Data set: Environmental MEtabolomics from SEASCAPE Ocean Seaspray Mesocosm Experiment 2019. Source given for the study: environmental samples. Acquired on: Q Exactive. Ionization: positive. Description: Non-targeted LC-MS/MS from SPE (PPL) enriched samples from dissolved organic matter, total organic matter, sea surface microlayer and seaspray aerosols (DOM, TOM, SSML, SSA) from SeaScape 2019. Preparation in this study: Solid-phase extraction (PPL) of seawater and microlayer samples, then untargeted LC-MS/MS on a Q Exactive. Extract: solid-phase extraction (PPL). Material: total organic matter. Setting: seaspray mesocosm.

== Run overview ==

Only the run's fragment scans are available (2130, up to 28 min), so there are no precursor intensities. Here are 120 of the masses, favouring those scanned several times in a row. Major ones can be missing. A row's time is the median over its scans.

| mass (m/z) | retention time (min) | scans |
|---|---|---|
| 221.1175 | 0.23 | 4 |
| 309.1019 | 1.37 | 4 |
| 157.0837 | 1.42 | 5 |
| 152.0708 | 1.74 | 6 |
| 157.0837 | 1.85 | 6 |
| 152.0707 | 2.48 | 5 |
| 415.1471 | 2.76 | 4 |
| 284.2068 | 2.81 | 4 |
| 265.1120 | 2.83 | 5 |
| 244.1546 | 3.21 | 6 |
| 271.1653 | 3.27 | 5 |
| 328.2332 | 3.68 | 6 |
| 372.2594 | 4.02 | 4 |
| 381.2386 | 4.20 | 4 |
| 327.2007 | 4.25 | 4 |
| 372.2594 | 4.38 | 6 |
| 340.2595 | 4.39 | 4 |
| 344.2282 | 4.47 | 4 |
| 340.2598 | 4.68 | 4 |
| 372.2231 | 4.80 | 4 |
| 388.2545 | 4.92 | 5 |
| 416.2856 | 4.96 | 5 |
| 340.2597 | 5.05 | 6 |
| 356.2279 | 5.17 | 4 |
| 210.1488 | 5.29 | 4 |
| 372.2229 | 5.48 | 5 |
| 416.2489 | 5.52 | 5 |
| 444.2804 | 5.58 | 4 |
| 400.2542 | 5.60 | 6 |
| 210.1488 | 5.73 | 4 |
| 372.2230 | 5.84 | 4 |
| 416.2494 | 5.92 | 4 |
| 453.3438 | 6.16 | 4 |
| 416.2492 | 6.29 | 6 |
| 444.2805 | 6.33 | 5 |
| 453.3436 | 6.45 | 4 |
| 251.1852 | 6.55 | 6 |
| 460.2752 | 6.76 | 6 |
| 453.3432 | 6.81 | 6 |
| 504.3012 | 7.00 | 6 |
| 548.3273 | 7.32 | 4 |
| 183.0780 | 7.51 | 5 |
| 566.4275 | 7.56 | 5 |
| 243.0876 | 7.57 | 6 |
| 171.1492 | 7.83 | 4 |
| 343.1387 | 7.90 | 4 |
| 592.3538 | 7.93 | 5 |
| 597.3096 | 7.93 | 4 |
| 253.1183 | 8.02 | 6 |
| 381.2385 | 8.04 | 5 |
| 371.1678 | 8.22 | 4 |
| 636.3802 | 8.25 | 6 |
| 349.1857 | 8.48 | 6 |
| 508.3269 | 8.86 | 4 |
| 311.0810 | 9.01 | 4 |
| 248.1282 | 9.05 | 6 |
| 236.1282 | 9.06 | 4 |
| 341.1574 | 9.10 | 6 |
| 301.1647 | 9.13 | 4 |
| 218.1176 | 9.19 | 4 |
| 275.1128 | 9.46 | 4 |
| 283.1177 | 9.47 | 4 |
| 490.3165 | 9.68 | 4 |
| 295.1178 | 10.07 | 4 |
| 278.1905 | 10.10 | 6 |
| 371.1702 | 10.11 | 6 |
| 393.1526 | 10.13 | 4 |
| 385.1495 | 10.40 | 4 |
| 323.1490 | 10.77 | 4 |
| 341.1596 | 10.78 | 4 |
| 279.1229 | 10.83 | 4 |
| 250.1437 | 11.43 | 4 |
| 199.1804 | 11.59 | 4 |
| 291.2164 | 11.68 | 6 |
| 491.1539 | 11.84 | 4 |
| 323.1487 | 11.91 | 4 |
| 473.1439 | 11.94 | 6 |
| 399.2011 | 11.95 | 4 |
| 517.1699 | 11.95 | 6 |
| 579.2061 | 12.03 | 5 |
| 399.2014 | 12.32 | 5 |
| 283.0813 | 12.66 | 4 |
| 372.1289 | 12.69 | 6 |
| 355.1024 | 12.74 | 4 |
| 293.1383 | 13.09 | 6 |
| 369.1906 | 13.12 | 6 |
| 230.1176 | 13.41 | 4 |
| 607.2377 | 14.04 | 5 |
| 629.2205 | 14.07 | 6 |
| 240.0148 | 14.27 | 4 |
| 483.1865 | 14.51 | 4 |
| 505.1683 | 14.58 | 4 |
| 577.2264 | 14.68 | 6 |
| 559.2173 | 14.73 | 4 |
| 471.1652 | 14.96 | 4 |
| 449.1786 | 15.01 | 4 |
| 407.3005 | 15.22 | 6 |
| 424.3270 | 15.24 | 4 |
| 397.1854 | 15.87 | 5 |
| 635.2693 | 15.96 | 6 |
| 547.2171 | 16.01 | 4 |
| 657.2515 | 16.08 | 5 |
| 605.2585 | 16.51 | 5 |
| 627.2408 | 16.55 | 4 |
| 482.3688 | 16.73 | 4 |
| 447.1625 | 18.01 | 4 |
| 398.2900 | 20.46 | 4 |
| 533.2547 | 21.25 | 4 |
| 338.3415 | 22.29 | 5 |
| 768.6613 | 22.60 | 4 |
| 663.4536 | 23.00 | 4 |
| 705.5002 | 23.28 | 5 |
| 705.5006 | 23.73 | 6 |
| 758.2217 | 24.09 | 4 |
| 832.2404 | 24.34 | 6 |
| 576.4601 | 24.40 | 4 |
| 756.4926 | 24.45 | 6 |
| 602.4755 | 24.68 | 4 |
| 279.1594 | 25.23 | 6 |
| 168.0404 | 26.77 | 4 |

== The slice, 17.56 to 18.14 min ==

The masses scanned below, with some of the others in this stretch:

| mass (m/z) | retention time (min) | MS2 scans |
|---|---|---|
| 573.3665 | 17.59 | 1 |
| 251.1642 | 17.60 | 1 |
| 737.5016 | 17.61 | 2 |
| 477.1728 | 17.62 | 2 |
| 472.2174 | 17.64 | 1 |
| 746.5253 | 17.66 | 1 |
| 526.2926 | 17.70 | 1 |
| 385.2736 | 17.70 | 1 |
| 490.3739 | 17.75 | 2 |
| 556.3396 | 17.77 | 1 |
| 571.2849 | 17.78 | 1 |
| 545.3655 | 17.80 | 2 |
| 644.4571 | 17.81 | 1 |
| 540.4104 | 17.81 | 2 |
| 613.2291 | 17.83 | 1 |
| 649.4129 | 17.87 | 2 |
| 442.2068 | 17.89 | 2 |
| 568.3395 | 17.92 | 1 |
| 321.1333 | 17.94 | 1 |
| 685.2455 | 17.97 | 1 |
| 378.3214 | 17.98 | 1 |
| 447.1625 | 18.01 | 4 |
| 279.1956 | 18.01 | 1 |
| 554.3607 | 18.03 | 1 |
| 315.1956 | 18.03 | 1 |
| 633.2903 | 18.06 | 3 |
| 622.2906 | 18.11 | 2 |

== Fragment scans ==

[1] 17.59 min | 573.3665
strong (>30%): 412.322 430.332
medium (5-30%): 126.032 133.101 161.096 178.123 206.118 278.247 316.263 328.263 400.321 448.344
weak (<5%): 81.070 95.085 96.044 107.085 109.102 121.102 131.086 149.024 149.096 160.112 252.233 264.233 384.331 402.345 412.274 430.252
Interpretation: Best ion formula, uncertain: C29H54N2O7P+. Another ion of the same compound would help confirm this.
Peak formulas, by exact mass:
81.070: C6H9+
95.085: C7H11+
96.044: C5H6NO+
126.032: C2H9NO3P+
133.101: C10H13+
149.024: C8H5O3+
160.112: C11H14N+
161.096: C11H13O+
178.123: C11H16NO+
206.118: C12H16NO2+
278.247: C18H32NO+
316.263: C21H34NO+
328.263: C22H34NO+
400.321: C26H42NO2+
412.322: C27H42NO2+
430.332: C27H44NO3+

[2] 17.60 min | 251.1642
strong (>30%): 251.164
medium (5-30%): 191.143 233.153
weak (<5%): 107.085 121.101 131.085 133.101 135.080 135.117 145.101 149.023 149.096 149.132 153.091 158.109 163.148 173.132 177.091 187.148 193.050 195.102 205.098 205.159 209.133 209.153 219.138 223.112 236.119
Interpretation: Composition C15H23O3+; not identified further.
Peak formulas, by exact mass:
107.085: C8H11+
121.101: C9H13+
131.085: C10H11+
133.101: C10H13+
135.080: C9H11O+
135.117: C10H15+
145.101: C11H13+
149.096: C10H13O+
149.132: C11H17+
153.091: C9H13O2+ (loss of C6H10O)
163.148: C12H19+ (loss of C3H4O3)
173.132: C13H17+ (loss of C2H6O3)
177.091: C11H13O2+ (loss of C4H10O)
187.148: C14H19+ (loss of CH2O2 + H2O)
191.143: C13H19O+ (loss of C2H4O2)
195.102: C11H15O3+ (loss of C4H8)
205.159: C14H21O+ (loss of CH2O2)
209.153: C13H21O2+ (loss of C2H2O)
219.138: C14H19O2+ (loss of CH4O)
233.153: C15H21O2+ (loss of H2O)
251.164: precursor

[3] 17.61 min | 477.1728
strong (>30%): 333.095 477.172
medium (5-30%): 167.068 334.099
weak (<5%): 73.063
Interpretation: Composition C22H30NaO10+; not identified further.
Peak formulas, by exact mass:
167.068: C7H12NaO3+
333.095: C15H18NaO7+
477.172: precursor

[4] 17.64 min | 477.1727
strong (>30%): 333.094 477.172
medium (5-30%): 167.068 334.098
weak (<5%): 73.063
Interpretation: Composition C22H30NaO10+; not identified further.
Peak formulas, by exact mass:
167.068: C7H12NaO3+
333.094: C15H18NaO7+
477.172: precursor

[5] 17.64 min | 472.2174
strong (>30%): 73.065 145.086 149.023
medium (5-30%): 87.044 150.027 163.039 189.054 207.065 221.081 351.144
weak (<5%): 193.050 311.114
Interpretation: C22H34NO10+; most likely C22H30O10 as [M+NH4]+. No structure assigned.
Peak formulas, by exact mass:
73.065: C4H9O+
87.044: C4H7O2+
145.086: C7H13O3+
149.023: C8H5O3+
163.039: C9H7O3+
189.054: C11H9O3+
193.050: C10H9O4+
207.065: C11H11O4+
221.081: C12H13O4+
351.144: C18H23O7+

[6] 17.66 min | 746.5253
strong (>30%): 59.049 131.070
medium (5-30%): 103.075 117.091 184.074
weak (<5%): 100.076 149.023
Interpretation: C36H76NO14+; most likely C36H72O14 as [M+NH4]+. No structure assigned. Likely class: Organooxygen compounds.
Peak formulas, by exact mass:
59.049: C3H7O+
103.075: C5H11O2+
117.091: C6H13O2+
131.070: C6H11O3+
Structure candidates for C36H72O14 [M+NH4]+, most likely first:
CC(O)COC(C)COC(C)COC(C)COC(C)COC(C)COC(C)COC(C)COC(C)COC(C)COC(C)COCCC(=O)O (16%)
other (84%)

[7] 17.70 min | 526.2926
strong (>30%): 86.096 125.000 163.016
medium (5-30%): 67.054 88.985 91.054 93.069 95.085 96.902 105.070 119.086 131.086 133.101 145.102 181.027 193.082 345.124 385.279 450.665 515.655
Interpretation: Best ion formula, uncertain: C27H45NO7P+. Likely class: Glycerophospholipids.
Peak formulas, by exact mass:
67.054: C5H7+
86.096: C5H12N+
91.054: C7H7+
93.069: C7H9+
95.085: C7H11+
105.070: C8H9+
119.086: C9H11+
125.000: C2H6O4P+
131.086: C10H11+
133.101: C10H13+
145.102: C11H13+
163.016: C5H8O4P+
181.027: C5H10O5P+

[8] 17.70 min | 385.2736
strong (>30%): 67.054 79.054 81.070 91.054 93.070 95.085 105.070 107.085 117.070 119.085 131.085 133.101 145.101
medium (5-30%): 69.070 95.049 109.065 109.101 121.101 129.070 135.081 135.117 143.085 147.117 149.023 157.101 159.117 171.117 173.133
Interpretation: Composition C25H37O3+; not identified further. May be an in-source fragment.
Peak formulas, by exact mass:
67.054: C5H7+
69.070: C5H9+
79.054: C6H7+
81.070: C6H9+
91.054: C7H7+
93.070: C7H9+
95.049: C6H7O+
95.085: C7H11+
105.070: C8H9+
107.085: C8H11+
109.065: C7H9O+
109.101: C8H13+
117.070: C9H9+
119.085: C9H11+
121.101: C9H13+
129.070: C10H9+
131.085: C10H11+
133.101: C10H13+
135.081: C9H11O+
135.117: C10H15+
143.085: C11H11+
145.101: C11H13+
147.117: C11H15+
149.023: C8H5O3+
157.101: C12H13+
159.117: C12H15+
171.117: C13H15+
173.133: C13H17+

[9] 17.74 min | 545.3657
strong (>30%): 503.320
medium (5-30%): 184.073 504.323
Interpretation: C27H54NaO9+; most likely C27H54O9 as [M+Na]+. No structure assigned. Another ion of the same compound would help confirm this.
Peak formulas, by exact mass:
503.320: C24H48NaO9+ (loss of C3H6)

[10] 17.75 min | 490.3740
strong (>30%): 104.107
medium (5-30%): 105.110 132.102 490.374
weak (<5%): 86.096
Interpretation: [M+H]+ of C26H51NO7; probably LDGCC 16:0, CCCCCCCCCCCCCCCC(=O)OCC(O)COC(OCC[N+](C)(C)C)C(=O)[O-] or a near isomer.
Peak formulas, by exact mass:
104.107: C5H14NO+
132.102: C6H14NO2+
490.374: precursor

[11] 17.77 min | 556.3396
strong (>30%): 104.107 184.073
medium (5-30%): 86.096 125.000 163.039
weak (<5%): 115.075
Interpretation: Level 3: LPC 21:5 | C29H50NO7P | [M+H]+. Double-bond position and branching are not determined.
Peak formulas, by exact mass:
86.096: C5H12N+
104.107: C5H14NO+
115.075: C6H11O2+
125.000: C2H6O4P+
163.039: C9H7O3+
184.073: C5H15NO4P+

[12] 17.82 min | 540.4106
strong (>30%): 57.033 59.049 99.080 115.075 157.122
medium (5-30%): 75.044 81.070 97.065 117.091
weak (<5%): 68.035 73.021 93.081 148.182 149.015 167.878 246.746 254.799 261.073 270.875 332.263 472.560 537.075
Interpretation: Appears at about the same time as scan 9, and together they fit one molecule, C27H54O9, as [M+Na]+ there and [M+NH4]+ here. The ion is then C27H58NO9+.
Peak formulas, by exact mass:
57.033: C3H5O+
59.049: C3H7O+
75.044: C3H7O2+
81.070: C6H9+
97.065: C6H9O+
99.080: C6H11O+
115.075: C6H11O2+
117.091: C6H13O2+
157.122: C9H17O2+
Structure candidates for C27H54O9 [M+NH4]+, most likely first:
C=CCOCC(C)OCC(C)OCC(C)OCC(C)OCC(C)OCC(C)OCC(C)OCC(C)O (in silico) (19%)
C=CCOC(C)COC(C)COC(C)COC(C)COC(C)COC(C)COC(C)COC(C)CO (in silico) (3%)
other (78%)

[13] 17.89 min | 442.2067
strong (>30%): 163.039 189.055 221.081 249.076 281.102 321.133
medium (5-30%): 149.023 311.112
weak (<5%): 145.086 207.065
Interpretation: C21H32NO9+; most likely C21H28O9 as [M+NH4]+. No structure assigned.
Peak formulas, by exact mass:
149.023: C8H5O3+
163.039: C9H7O3+
189.055: C11H9O3+
207.065: C11H11O4+
221.081: C12H13O4+
249.076: C13H13O5+
281.102: C14H17O6+
311.112: C15H19O7+
321.133: C17H21O6+

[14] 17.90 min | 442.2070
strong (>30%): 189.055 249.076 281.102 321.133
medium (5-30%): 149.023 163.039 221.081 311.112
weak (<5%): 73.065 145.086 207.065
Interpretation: C21H32NO9+; most likely C21H28O9 as [M+NH4]+. No structure assigned.
Peak formulas, by exact mass:
145.086: C7H13O3+
149.023: C8H5O3+
163.039: C9H7O3+
189.055: C11H9O3+
221.081: C12H13O4+
249.076: C13H13O5+
281.102: C14H17O6+
311.112: C15H19O7+
321.133: C17H21O6+

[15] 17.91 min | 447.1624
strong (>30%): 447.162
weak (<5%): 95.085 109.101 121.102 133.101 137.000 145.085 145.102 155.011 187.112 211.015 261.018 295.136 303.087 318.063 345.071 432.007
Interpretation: Composition C21H28NaO9+; not identified further. This scan alone may not settle the call.
Peak formulas, by exact mass:
95.085: C7H11+
109.101: C8H13+
121.102: C9H13+
133.101: C10H13+
145.085: C7H13O3+
145.102: C11H13+
187.112: C13H15O+
303.087: C16H15O6+
447.162: precursor

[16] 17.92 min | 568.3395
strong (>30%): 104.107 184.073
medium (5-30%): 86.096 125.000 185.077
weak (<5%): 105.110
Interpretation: [M+H]+ of LPC 22:6, C30H50NO7P (rule-based lipid annotation). The chain is known only by its carbons and double bonds.
Peak formulas, by exact mass:
86.096: C5H12N+
104.107: C5H14NO+
125.000: C2H6O4P+
184.073: C5H15NO4P+

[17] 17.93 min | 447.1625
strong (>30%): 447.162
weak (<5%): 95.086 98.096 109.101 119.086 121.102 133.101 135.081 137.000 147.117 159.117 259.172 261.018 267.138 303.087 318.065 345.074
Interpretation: Composition C21H28NaO9+; not identified further. This scan alone may not settle the call.
Peak formulas, by exact mass:
95.086: C7H11+
109.101: C8H13+
119.086: C9H11+
121.102: C9H13+
133.101: C10H13+
135.081: C9H11O+
147.117: C11H15+
159.117: C12H15+
267.138: C18H19O2+
303.087: C16H15O6+
447.162: precursor

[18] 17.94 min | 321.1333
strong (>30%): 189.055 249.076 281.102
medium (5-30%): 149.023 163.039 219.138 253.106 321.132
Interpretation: Composition C17H21O6+; not identified further.
Peak formulas, by exact mass:
149.023: C8H5O3+
163.039: C9H7O3+
189.055: C11H9O3+
219.138: C14H19O2+
249.076: C13H13O5+ (loss of C4H8O)
253.106: C13H17O5+ (loss of C4H4O)
281.102: C14H17O6+ (loss of C3H4)
321.132: precursor

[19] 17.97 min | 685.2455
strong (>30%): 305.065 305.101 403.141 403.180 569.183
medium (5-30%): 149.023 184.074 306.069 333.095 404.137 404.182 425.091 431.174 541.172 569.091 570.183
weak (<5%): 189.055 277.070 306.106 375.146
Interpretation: Best ion formula, uncertain: C33H42NaO14+.
Peak formulas, by exact mass:
149.023: C8H5O3+
189.055: C11H9O3+
305.065: C15H13O7+
305.101: C16H17O6+
333.095: C15H18NaO7+
403.180: C15H31O12+
425.091: C13H22NaO14+
541.172: C28H29O11+
569.183: C24H34NaO14+

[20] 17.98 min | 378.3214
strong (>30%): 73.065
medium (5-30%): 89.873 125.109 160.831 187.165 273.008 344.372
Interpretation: Best ion formula, uncertain: C20H44NO5+. This scan alone may not settle the call.
Peak formulas, by exact mass:
73.065: C4H9O+

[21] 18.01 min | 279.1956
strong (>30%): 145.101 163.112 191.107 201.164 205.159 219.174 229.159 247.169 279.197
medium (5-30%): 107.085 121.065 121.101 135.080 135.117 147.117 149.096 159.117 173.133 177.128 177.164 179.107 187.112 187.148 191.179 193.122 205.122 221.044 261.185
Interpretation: Composition C17H27O3+; not identified further.
Peak formulas, by exact mass:
107.085: C8H11+
121.065: C8H9O+
121.101: C9H13+
135.080: C9H11O+
135.117: C10H15+
145.101: C11H13+
147.117: C11H15+
149.096: C10H13O+
159.117: C12H15+
163.112: C11H15O+
173.133: C13H17+
177.128: C12H17O+
177.164: C13H21+
179.107: C11H15O2+
187.148: C14H19+ (loss of C3H8O3)
191.107: C12H15O2+ (loss of C5H12O)
191.179: C14H23+ (loss of C3H4O3)
193.122: C12H17O2+ (loss of C5H10O)
201.164: C15H21+ (loss of C2H6O3)
205.122: C13H17O2+ (loss of C4H10O)
205.159: C14H21O+ (loss of C3H6O2)
219.174: C15H23O+ (loss of C2H4O2)
229.159: C16H21O+
247.169: C16H23O2+ (loss of CH4O)
261.185: C17H25O2+ (loss of H2O)
279.197: precursor

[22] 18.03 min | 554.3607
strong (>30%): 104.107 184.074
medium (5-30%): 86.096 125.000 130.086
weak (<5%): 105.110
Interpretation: Best ion formula, uncertain: C30H53NO6P+.
Peak formulas, by exact mass:
86.096: C5H12N+
104.107: C5H14NO+
125.000: C2H6O4P+
130.086: C6H12NO2+
184.074: C5H15NO4P+

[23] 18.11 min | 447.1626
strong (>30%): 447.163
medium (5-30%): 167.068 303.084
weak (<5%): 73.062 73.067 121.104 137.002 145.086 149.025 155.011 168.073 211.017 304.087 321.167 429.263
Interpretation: Composition C21H28NaO9+; not identified further.
Peak formulas, by exact mass:
145.086: C7H13O3+
167.068: C7H12NaO3+
303.084: C14H16NaO6+
447.163: precursor

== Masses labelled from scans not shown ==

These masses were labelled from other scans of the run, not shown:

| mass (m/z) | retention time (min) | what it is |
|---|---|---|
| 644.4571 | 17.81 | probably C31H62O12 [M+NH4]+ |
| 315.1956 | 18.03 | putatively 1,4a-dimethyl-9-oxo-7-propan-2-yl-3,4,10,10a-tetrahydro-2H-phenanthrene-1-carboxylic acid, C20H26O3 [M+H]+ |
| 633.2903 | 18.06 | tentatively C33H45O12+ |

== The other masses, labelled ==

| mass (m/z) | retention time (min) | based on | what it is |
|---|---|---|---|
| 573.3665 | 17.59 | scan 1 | tentatively C29H54N2O7P+ |
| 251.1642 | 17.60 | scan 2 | C15H23O3+ |
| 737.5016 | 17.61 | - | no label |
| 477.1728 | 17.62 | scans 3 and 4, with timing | probably [M+Na]+ of the molecule that gives 472.2174 (C22H30O10) |
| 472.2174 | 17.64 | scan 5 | probably C22H30O10 [M+NH4]+ |
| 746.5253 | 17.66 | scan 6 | probably C36H72O14 [M+NH4]+ |
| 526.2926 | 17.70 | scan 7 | tentatively C27H45NO7P+ |
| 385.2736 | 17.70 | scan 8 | C25H37O3+ |
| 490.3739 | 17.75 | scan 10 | likely LDGCC 16:0 or an isomer, C26H51NO7 [M+H]+ |
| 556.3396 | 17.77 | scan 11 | LPC 21:5, C29H50NO7P [M+H]+ |
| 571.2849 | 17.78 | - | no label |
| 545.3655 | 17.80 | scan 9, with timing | probably [M+Na]+ of the molecule that gives 540.4104 (C27H54O9) |
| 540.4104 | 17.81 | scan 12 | probably C27H54O9 [M+NH4]+ |
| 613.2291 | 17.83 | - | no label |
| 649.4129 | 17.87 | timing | probably [M+Na]+ of the molecule that gives 644.4571 (C31H62O12) |
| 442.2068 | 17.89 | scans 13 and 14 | probably C21H28O9 [M+NH4]+ |
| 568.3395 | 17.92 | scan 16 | LPC 22:6, C30H50NO7P [M+H]+ |
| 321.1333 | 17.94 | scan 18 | C17H21O6+ |
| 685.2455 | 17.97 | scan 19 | tentatively C33H42NaO14+ |
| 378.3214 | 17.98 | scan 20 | tentatively C20H44NO5+ |
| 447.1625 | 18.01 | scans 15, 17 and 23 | probably C21H28NaO9+ |
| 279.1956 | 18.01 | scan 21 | C17H27O3+ |
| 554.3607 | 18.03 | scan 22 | tentatively C30H53NO6P+ |
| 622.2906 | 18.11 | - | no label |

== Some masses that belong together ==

- At 17.64 min, 2 masses probably come from one molecule, C22H30O10: 472.2174 [M+NH4]+ and 477.1728 [M+Na]+.
- At 17.81 min, 2 masses probably come from one molecule, C31H62O12: 644.4571 [M+NH4]+ and 649.4129 [M+Na]+.
- At 17.81 min, 2 masses probably come from one molecule, C27H54O9: 540.4104 [M+NH4]+ and 545.3655 [M+Na]+.